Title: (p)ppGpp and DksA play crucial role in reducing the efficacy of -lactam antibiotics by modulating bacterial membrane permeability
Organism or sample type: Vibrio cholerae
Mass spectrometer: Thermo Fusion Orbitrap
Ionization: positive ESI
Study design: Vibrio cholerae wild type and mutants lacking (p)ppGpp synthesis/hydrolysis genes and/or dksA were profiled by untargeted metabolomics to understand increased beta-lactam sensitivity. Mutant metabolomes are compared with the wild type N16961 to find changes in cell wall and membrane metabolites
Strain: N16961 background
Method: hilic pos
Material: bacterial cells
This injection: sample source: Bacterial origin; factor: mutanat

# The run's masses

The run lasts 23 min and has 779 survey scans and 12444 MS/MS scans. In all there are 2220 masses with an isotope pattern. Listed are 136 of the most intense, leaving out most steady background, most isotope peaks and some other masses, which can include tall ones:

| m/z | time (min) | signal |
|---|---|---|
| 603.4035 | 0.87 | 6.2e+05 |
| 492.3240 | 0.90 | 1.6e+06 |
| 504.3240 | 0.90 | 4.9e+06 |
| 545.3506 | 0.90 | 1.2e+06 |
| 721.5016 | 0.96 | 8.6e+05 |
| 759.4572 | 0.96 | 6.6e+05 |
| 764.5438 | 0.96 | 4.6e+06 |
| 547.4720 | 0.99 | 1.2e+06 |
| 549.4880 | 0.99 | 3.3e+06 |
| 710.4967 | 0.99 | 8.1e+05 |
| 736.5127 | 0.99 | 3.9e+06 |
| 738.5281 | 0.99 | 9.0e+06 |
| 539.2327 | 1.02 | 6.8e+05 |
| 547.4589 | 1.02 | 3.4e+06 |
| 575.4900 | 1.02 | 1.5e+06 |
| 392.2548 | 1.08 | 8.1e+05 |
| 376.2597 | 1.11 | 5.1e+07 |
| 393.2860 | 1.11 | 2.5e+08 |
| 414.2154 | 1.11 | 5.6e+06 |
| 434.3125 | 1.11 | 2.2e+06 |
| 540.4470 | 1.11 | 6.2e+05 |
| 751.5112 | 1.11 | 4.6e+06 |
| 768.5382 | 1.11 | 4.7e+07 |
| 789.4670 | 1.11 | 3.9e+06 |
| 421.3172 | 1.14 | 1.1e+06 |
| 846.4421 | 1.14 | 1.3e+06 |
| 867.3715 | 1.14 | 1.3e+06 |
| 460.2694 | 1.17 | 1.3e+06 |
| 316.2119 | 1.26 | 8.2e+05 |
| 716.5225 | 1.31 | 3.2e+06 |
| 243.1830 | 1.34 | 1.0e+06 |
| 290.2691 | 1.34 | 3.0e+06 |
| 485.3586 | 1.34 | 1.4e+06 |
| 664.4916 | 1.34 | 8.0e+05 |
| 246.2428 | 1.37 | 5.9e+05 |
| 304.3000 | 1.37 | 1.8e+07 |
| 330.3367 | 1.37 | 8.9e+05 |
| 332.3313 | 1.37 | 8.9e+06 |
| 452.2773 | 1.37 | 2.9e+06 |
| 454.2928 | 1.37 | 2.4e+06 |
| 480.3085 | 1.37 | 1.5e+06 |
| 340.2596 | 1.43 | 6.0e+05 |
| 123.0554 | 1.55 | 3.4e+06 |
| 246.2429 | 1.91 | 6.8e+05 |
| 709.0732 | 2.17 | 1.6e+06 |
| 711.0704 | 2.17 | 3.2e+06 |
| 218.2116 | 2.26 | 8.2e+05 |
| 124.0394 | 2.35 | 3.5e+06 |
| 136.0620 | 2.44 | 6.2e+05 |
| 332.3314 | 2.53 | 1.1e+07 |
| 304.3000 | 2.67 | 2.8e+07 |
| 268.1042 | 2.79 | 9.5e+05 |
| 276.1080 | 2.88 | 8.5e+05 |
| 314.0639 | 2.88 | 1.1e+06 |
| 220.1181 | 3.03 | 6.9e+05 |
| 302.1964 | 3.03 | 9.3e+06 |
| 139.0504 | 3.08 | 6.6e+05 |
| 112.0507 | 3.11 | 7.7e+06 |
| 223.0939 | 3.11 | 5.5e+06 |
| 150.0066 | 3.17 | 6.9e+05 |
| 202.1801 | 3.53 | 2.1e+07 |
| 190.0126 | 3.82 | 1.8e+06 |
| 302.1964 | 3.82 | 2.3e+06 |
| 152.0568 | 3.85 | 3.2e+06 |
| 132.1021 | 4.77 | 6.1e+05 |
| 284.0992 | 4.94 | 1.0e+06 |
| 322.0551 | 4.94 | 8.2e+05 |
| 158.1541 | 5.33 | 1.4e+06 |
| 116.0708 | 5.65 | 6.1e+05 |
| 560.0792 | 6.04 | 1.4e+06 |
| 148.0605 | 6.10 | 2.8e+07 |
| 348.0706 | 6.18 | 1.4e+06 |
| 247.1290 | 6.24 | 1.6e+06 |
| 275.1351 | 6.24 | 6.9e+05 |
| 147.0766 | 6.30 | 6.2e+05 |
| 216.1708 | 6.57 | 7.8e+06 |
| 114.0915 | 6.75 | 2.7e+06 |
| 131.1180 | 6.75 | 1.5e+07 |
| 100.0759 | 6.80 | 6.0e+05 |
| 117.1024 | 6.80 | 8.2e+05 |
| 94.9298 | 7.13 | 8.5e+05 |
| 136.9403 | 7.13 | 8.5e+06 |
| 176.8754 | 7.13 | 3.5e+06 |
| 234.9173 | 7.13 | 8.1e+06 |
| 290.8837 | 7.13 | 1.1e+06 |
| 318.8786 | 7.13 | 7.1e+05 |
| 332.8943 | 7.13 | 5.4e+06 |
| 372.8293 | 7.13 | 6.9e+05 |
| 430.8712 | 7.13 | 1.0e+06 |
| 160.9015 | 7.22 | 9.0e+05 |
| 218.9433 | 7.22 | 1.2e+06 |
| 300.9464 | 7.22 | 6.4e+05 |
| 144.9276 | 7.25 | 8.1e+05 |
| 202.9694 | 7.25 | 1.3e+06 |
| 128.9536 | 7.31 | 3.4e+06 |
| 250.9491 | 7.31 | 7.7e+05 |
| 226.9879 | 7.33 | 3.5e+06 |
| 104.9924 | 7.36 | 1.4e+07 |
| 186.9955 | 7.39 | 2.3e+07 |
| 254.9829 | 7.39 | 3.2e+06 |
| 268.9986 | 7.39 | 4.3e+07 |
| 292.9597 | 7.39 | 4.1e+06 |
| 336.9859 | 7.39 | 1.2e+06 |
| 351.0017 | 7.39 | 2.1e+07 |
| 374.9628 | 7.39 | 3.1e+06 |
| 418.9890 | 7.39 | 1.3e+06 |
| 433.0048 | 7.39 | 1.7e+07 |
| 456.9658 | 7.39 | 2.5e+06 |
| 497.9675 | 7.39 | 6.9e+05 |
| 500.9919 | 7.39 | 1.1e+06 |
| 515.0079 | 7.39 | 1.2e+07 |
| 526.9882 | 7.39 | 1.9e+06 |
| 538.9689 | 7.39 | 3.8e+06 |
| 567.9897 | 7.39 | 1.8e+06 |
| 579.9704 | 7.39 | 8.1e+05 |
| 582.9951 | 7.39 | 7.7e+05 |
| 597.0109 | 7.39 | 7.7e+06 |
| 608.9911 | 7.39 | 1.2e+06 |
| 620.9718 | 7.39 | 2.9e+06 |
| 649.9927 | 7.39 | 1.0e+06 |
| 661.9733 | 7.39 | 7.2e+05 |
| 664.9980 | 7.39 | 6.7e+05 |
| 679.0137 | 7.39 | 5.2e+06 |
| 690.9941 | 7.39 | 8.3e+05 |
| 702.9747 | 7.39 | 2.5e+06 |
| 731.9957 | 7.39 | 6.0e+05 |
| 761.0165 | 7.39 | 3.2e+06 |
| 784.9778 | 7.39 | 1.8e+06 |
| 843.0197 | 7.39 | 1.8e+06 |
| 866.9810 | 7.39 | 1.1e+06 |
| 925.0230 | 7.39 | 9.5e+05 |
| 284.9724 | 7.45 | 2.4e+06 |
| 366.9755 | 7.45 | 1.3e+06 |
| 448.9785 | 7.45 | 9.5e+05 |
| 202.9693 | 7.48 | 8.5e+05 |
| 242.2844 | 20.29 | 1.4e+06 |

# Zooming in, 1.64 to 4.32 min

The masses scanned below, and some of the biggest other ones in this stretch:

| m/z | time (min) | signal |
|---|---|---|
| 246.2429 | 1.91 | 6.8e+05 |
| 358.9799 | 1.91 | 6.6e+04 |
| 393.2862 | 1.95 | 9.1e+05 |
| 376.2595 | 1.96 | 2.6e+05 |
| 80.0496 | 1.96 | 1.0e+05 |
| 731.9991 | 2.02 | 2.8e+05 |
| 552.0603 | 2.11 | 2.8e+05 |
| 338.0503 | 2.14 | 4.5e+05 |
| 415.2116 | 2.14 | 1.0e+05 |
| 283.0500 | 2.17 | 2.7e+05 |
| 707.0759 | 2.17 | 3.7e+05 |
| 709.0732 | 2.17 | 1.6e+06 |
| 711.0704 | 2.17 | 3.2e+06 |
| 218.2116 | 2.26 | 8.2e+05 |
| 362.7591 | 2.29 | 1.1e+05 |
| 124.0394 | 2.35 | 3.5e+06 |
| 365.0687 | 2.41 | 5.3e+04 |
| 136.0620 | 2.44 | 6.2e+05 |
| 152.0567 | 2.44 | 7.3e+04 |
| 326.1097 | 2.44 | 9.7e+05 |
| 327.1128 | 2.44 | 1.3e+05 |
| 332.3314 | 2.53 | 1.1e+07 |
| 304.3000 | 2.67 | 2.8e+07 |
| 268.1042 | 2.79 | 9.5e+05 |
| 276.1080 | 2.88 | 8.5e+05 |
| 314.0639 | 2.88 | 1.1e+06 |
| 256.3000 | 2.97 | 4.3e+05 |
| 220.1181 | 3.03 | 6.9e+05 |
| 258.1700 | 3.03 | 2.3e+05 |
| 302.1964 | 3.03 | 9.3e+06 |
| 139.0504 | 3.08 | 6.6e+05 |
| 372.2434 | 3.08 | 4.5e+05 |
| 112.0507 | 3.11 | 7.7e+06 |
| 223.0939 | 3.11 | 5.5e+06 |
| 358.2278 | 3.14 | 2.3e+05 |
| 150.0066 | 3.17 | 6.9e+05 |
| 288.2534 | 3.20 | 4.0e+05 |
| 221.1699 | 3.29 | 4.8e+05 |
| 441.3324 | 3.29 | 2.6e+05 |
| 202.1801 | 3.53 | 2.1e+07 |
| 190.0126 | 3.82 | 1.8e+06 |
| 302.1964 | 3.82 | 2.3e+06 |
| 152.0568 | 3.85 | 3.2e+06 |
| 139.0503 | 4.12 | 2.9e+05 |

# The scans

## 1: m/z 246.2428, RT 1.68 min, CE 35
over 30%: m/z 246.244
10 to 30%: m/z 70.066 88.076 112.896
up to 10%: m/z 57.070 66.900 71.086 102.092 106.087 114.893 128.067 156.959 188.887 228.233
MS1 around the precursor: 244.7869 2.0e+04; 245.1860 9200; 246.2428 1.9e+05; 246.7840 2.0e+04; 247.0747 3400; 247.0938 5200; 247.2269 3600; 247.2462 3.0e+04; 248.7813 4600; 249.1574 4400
Ion formula C14H32NO2+; adduct and structure open.
Assigned peaks:
  246.244: precursor
  228.233: C14H30NO+
  71.086: C5H11+
  57.070: C4H9+

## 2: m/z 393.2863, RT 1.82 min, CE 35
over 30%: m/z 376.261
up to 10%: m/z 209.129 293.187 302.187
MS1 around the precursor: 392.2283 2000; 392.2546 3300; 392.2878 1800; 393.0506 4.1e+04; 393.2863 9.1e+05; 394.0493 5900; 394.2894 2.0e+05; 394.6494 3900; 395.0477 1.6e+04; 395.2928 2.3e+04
[M+NH4]+ of C21H33N3O3; best candidate, uncertain: CC(C)(C)C(=O)Nc1cc(NC(=O)C(C)(C)C)cc(NC(=O)C(C)(C)C)c1. Class: Benzene and substituted derivatives.
Assigned peaks:
  376.261: C21H34N3O3+
Chance of each structure for C21H33N3O3 [M+NH4]+:
  CC(C)(C)C(=O)Nc1cc(NC(=O)C(C)(C)C)cc(NC(=O)C(C)(C)C)c1, p=66%
  N-[3,5-bis(2-methylbutanoylamino)phenyl]-2-methylbutanamide, CCC(C)C(=O)Nc1cc(NC(=O)C(C)CC)cc(NC(=O)C(C)CC)c1, p=5%
  something else, p=29%

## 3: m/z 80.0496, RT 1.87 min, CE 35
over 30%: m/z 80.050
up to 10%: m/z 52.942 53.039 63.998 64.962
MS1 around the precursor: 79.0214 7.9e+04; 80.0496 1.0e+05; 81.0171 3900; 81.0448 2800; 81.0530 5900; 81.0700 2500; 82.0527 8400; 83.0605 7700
Ion formula C5H6N+; adduct and structure open. Possibly formed in the source.

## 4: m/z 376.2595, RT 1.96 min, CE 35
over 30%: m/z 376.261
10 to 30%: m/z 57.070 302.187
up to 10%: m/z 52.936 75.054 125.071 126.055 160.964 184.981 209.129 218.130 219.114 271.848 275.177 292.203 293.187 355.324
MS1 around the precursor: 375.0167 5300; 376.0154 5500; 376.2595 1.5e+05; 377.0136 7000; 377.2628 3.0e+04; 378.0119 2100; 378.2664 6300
Ion formula C21H34N3O3+; adduct and structure open. Class: Benzene and substituted derivatives.
Assigned peaks:
  376.261: precursor
  302.187: C17H24N3O2+
  293.187: C16H25N2O3+
  292.203: C16H26N3O2+
  275.177: C16H23N2O2+
  219.114: C12H15N2O2+
  218.130: C12H16N3O+
  209.129: C11H17N2O2+
  126.055: C6H8NO2+
  125.071: C6H9N2O+
  57.070: C4H9+

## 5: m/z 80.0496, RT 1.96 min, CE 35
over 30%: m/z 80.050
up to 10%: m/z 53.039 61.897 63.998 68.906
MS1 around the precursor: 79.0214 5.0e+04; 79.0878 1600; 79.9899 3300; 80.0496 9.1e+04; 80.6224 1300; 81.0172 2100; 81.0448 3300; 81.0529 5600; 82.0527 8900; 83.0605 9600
Ion formula C5H6N+; adduct and structure open. Possibly formed in the source.
Assigned peaks:
  80.050: precursor
  53.039: C4H5+

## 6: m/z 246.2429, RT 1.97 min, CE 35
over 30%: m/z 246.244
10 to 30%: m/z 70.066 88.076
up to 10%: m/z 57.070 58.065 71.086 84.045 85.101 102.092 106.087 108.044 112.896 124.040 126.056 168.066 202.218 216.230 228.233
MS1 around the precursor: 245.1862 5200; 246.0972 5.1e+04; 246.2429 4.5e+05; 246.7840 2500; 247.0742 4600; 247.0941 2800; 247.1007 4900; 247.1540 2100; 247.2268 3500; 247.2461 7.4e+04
Ion formula C14H32NO2+; adduct and structure open.
Assigned peaks:
  246.244: precursor
  228.233: C14H30NO+
  202.218: C12H28NO+
  85.101: C6H13+
  71.086: C5H11+
  57.070: C4H9+

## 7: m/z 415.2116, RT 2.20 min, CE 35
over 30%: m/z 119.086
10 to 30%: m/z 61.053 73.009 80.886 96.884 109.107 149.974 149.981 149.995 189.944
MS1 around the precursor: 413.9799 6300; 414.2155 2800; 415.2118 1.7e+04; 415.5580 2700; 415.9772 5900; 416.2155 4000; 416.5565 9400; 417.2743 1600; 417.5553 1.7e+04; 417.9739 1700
Ion formula probably C24H31O6+.
Assigned peaks:
  119.086: C9H11+
Chance of each structure:
  Schizandrin, COc1cc2c(c(OC)c1OC)-c1c(cc(OC)c(OC)c1OC)CC(C)(O)C(C)C2 as [M+H-H2O]+, p=37%
  Dimethyldibenzylidene sorbitol, Cc1ccc(C2OC3COC(c4ccc(C)c(C)c4)OC3C(C(O)CO)O2)cc1C as [M+H]+, p=7%
  CCc1ccc(C2OC3COC(c4ccc(CC)cc4)OC3C(C(O)CO)O2)cc1 as [M+H]+, p=3%
  something else, p=53%

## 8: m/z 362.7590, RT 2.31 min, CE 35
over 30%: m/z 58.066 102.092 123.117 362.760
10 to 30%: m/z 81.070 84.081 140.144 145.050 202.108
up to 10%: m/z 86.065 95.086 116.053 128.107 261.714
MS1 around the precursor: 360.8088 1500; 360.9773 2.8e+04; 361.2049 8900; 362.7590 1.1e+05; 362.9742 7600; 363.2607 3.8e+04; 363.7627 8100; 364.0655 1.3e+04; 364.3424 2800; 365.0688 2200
Likely multiply charged ion. This ion alone may not settle the call.

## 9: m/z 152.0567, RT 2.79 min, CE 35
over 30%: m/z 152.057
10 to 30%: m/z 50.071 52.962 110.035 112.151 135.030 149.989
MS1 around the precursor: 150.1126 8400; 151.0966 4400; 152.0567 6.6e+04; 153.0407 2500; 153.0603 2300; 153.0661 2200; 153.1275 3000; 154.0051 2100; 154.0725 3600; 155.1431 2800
Ion formula probably C5H6N5O+.

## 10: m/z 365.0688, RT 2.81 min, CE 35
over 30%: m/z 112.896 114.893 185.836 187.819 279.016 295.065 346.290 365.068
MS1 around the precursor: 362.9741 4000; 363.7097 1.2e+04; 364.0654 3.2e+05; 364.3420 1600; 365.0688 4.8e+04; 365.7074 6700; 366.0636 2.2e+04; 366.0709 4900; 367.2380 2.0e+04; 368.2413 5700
Likely inorganic or metal-containing ion.

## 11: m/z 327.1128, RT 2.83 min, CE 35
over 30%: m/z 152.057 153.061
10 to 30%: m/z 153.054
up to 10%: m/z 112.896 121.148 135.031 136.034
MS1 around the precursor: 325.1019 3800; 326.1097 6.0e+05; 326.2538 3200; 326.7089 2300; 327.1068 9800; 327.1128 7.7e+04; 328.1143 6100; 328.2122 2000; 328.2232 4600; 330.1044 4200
Ion formula probably C12H16N5O6+. What was isolated is the M+1 isotope of that ion.

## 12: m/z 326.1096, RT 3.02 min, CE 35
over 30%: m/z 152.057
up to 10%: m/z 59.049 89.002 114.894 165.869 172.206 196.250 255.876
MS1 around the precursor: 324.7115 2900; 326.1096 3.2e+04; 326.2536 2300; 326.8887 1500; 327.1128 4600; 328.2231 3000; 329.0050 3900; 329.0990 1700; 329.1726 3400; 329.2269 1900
Ion formula probably C12H16N5O6+. A better scan would help confirm this.
Assigned peaks:
  152.057: C5H6N5O+
  59.049: C3H7O+
Chance of each structure for C12H15N5O6 [M+H]+:
  CC(=O)OCC1OC(n2cnc3c(=O)[nH]c(N)nc32)C(O)C1O, p=8%
  CC(=O)Nc1nc2c(ncn2C2OC(CO)C(O)C2O)c(=O)[nH]1, p=3%
  something else, p=89%

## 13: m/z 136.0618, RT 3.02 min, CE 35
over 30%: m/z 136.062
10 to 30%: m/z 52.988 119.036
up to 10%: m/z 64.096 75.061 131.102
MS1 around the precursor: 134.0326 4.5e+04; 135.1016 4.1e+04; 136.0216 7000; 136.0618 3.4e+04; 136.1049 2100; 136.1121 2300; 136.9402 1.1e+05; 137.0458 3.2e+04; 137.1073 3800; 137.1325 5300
Ion formula C5H6N5+; adduct and structure open.

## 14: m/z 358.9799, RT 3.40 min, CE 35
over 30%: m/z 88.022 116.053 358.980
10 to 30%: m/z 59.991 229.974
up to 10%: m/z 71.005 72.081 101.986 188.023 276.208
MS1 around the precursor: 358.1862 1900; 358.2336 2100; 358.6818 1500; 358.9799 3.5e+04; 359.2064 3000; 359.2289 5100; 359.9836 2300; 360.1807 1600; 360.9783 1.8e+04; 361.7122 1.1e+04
Reads as aluminium adduct ion (AlC15H8O7S+).

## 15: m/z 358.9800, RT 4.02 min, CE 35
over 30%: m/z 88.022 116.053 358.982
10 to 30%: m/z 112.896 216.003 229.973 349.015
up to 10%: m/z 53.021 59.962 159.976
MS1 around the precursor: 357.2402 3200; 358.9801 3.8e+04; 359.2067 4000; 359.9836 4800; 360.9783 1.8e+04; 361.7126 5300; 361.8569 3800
Reads as aluminium adduct ion (AlC15H8O7S+).

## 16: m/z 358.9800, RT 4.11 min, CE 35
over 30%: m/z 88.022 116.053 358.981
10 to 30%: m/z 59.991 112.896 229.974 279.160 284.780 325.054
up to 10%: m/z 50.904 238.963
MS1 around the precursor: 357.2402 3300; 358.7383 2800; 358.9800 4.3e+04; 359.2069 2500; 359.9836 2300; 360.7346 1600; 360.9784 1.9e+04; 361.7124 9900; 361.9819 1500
Reads as aluminium adduct ion (AlC15H8O7S+).

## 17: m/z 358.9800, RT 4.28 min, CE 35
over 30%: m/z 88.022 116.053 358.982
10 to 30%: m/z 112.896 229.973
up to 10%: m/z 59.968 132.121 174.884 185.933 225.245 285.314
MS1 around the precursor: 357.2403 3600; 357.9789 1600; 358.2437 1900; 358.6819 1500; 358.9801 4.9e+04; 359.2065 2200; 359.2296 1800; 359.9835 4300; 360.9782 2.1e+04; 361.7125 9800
Reads as aluminium adduct ion (AlC15H8O7S+).

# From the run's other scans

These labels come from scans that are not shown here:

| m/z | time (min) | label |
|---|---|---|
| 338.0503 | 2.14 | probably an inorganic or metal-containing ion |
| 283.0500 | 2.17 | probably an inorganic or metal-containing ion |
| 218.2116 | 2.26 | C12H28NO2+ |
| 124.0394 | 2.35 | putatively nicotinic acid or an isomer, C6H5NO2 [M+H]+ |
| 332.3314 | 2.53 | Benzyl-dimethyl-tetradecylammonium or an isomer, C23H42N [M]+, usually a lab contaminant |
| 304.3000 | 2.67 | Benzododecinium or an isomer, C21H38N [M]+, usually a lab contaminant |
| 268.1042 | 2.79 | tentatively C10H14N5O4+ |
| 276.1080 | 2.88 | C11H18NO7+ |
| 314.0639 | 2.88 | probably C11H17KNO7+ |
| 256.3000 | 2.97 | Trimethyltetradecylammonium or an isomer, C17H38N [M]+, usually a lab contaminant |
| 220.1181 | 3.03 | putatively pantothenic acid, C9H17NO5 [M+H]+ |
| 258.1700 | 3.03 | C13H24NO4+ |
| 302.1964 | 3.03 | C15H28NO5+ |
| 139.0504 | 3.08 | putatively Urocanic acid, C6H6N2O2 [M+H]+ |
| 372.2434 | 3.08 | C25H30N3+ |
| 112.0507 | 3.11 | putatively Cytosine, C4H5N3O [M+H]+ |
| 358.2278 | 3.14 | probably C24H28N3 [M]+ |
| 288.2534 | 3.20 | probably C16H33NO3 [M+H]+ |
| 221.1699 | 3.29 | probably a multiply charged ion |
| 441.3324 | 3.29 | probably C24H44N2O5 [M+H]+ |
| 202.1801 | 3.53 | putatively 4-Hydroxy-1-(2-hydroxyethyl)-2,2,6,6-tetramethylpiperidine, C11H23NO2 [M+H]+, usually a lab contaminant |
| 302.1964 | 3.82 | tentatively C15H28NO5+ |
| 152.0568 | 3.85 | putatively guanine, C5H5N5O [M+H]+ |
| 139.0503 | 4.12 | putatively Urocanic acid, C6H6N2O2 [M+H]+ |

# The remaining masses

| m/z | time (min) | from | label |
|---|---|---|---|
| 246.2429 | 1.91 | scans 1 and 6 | C14H32NO2+ |
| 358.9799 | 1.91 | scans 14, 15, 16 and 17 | probably an aluminium adduct ion |
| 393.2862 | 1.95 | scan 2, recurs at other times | tentatively CC(C)(C)C(=O)Nc1cc(NC(=O)C(C)(C)C)cc(NC(=O)C(C)(C)C)c1, C21H33N3O3 [M+NH4]+, usually a lab contaminant (perhaps background, or a peak's tail) |
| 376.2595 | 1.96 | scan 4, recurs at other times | C21H34N3O3+ (perhaps background, or a peak's tail) |
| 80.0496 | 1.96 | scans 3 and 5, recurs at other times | probably C5H6N+ (perhaps background, or a peak's tail) |
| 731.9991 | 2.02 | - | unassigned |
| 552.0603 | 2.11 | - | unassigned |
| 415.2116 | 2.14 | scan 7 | tentatively C24H31O6+ |
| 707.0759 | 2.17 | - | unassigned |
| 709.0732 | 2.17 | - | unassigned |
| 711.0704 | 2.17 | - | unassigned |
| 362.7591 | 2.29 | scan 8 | probably a multiply charged ion |
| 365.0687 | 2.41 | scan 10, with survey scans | probably an isotope peak of 364.0654 |
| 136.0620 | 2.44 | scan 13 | probably C5H6N5+ |
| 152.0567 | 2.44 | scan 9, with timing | C5H6N5O+, probably an in-source fragment of the molecule that gives 326.1097 (tentatively C12H16N5O6+) |
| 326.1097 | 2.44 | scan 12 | tentatively C12H16N5O6+ |
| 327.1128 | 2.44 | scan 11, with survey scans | probably an isotope peak of 326.1097 |
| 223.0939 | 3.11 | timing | probably [2M+H]+ of the molecule that gives 112.0507 (putatively Cytosine) |
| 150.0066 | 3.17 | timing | probably [M+K]+ of the molecule that gives 112.0507 (putatively Cytosine) |
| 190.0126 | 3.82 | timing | probably [M+K]+ of the molecule that gives 152.0568 (putatively guanine) |

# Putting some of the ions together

- At 3.11 min, 3 masses probably come from one molecule, putatively Cytosine (C4H5N3O): 112.0507 [M+H]+, 150.0066 [M+K]+ and 223.0939 [2M+H]+.
- At 3.85 min, 2 masses probably come from one molecule, putatively guanine (C5H5N5O): 152.0568 [M+H]+ and 190.0126 [M+K]+.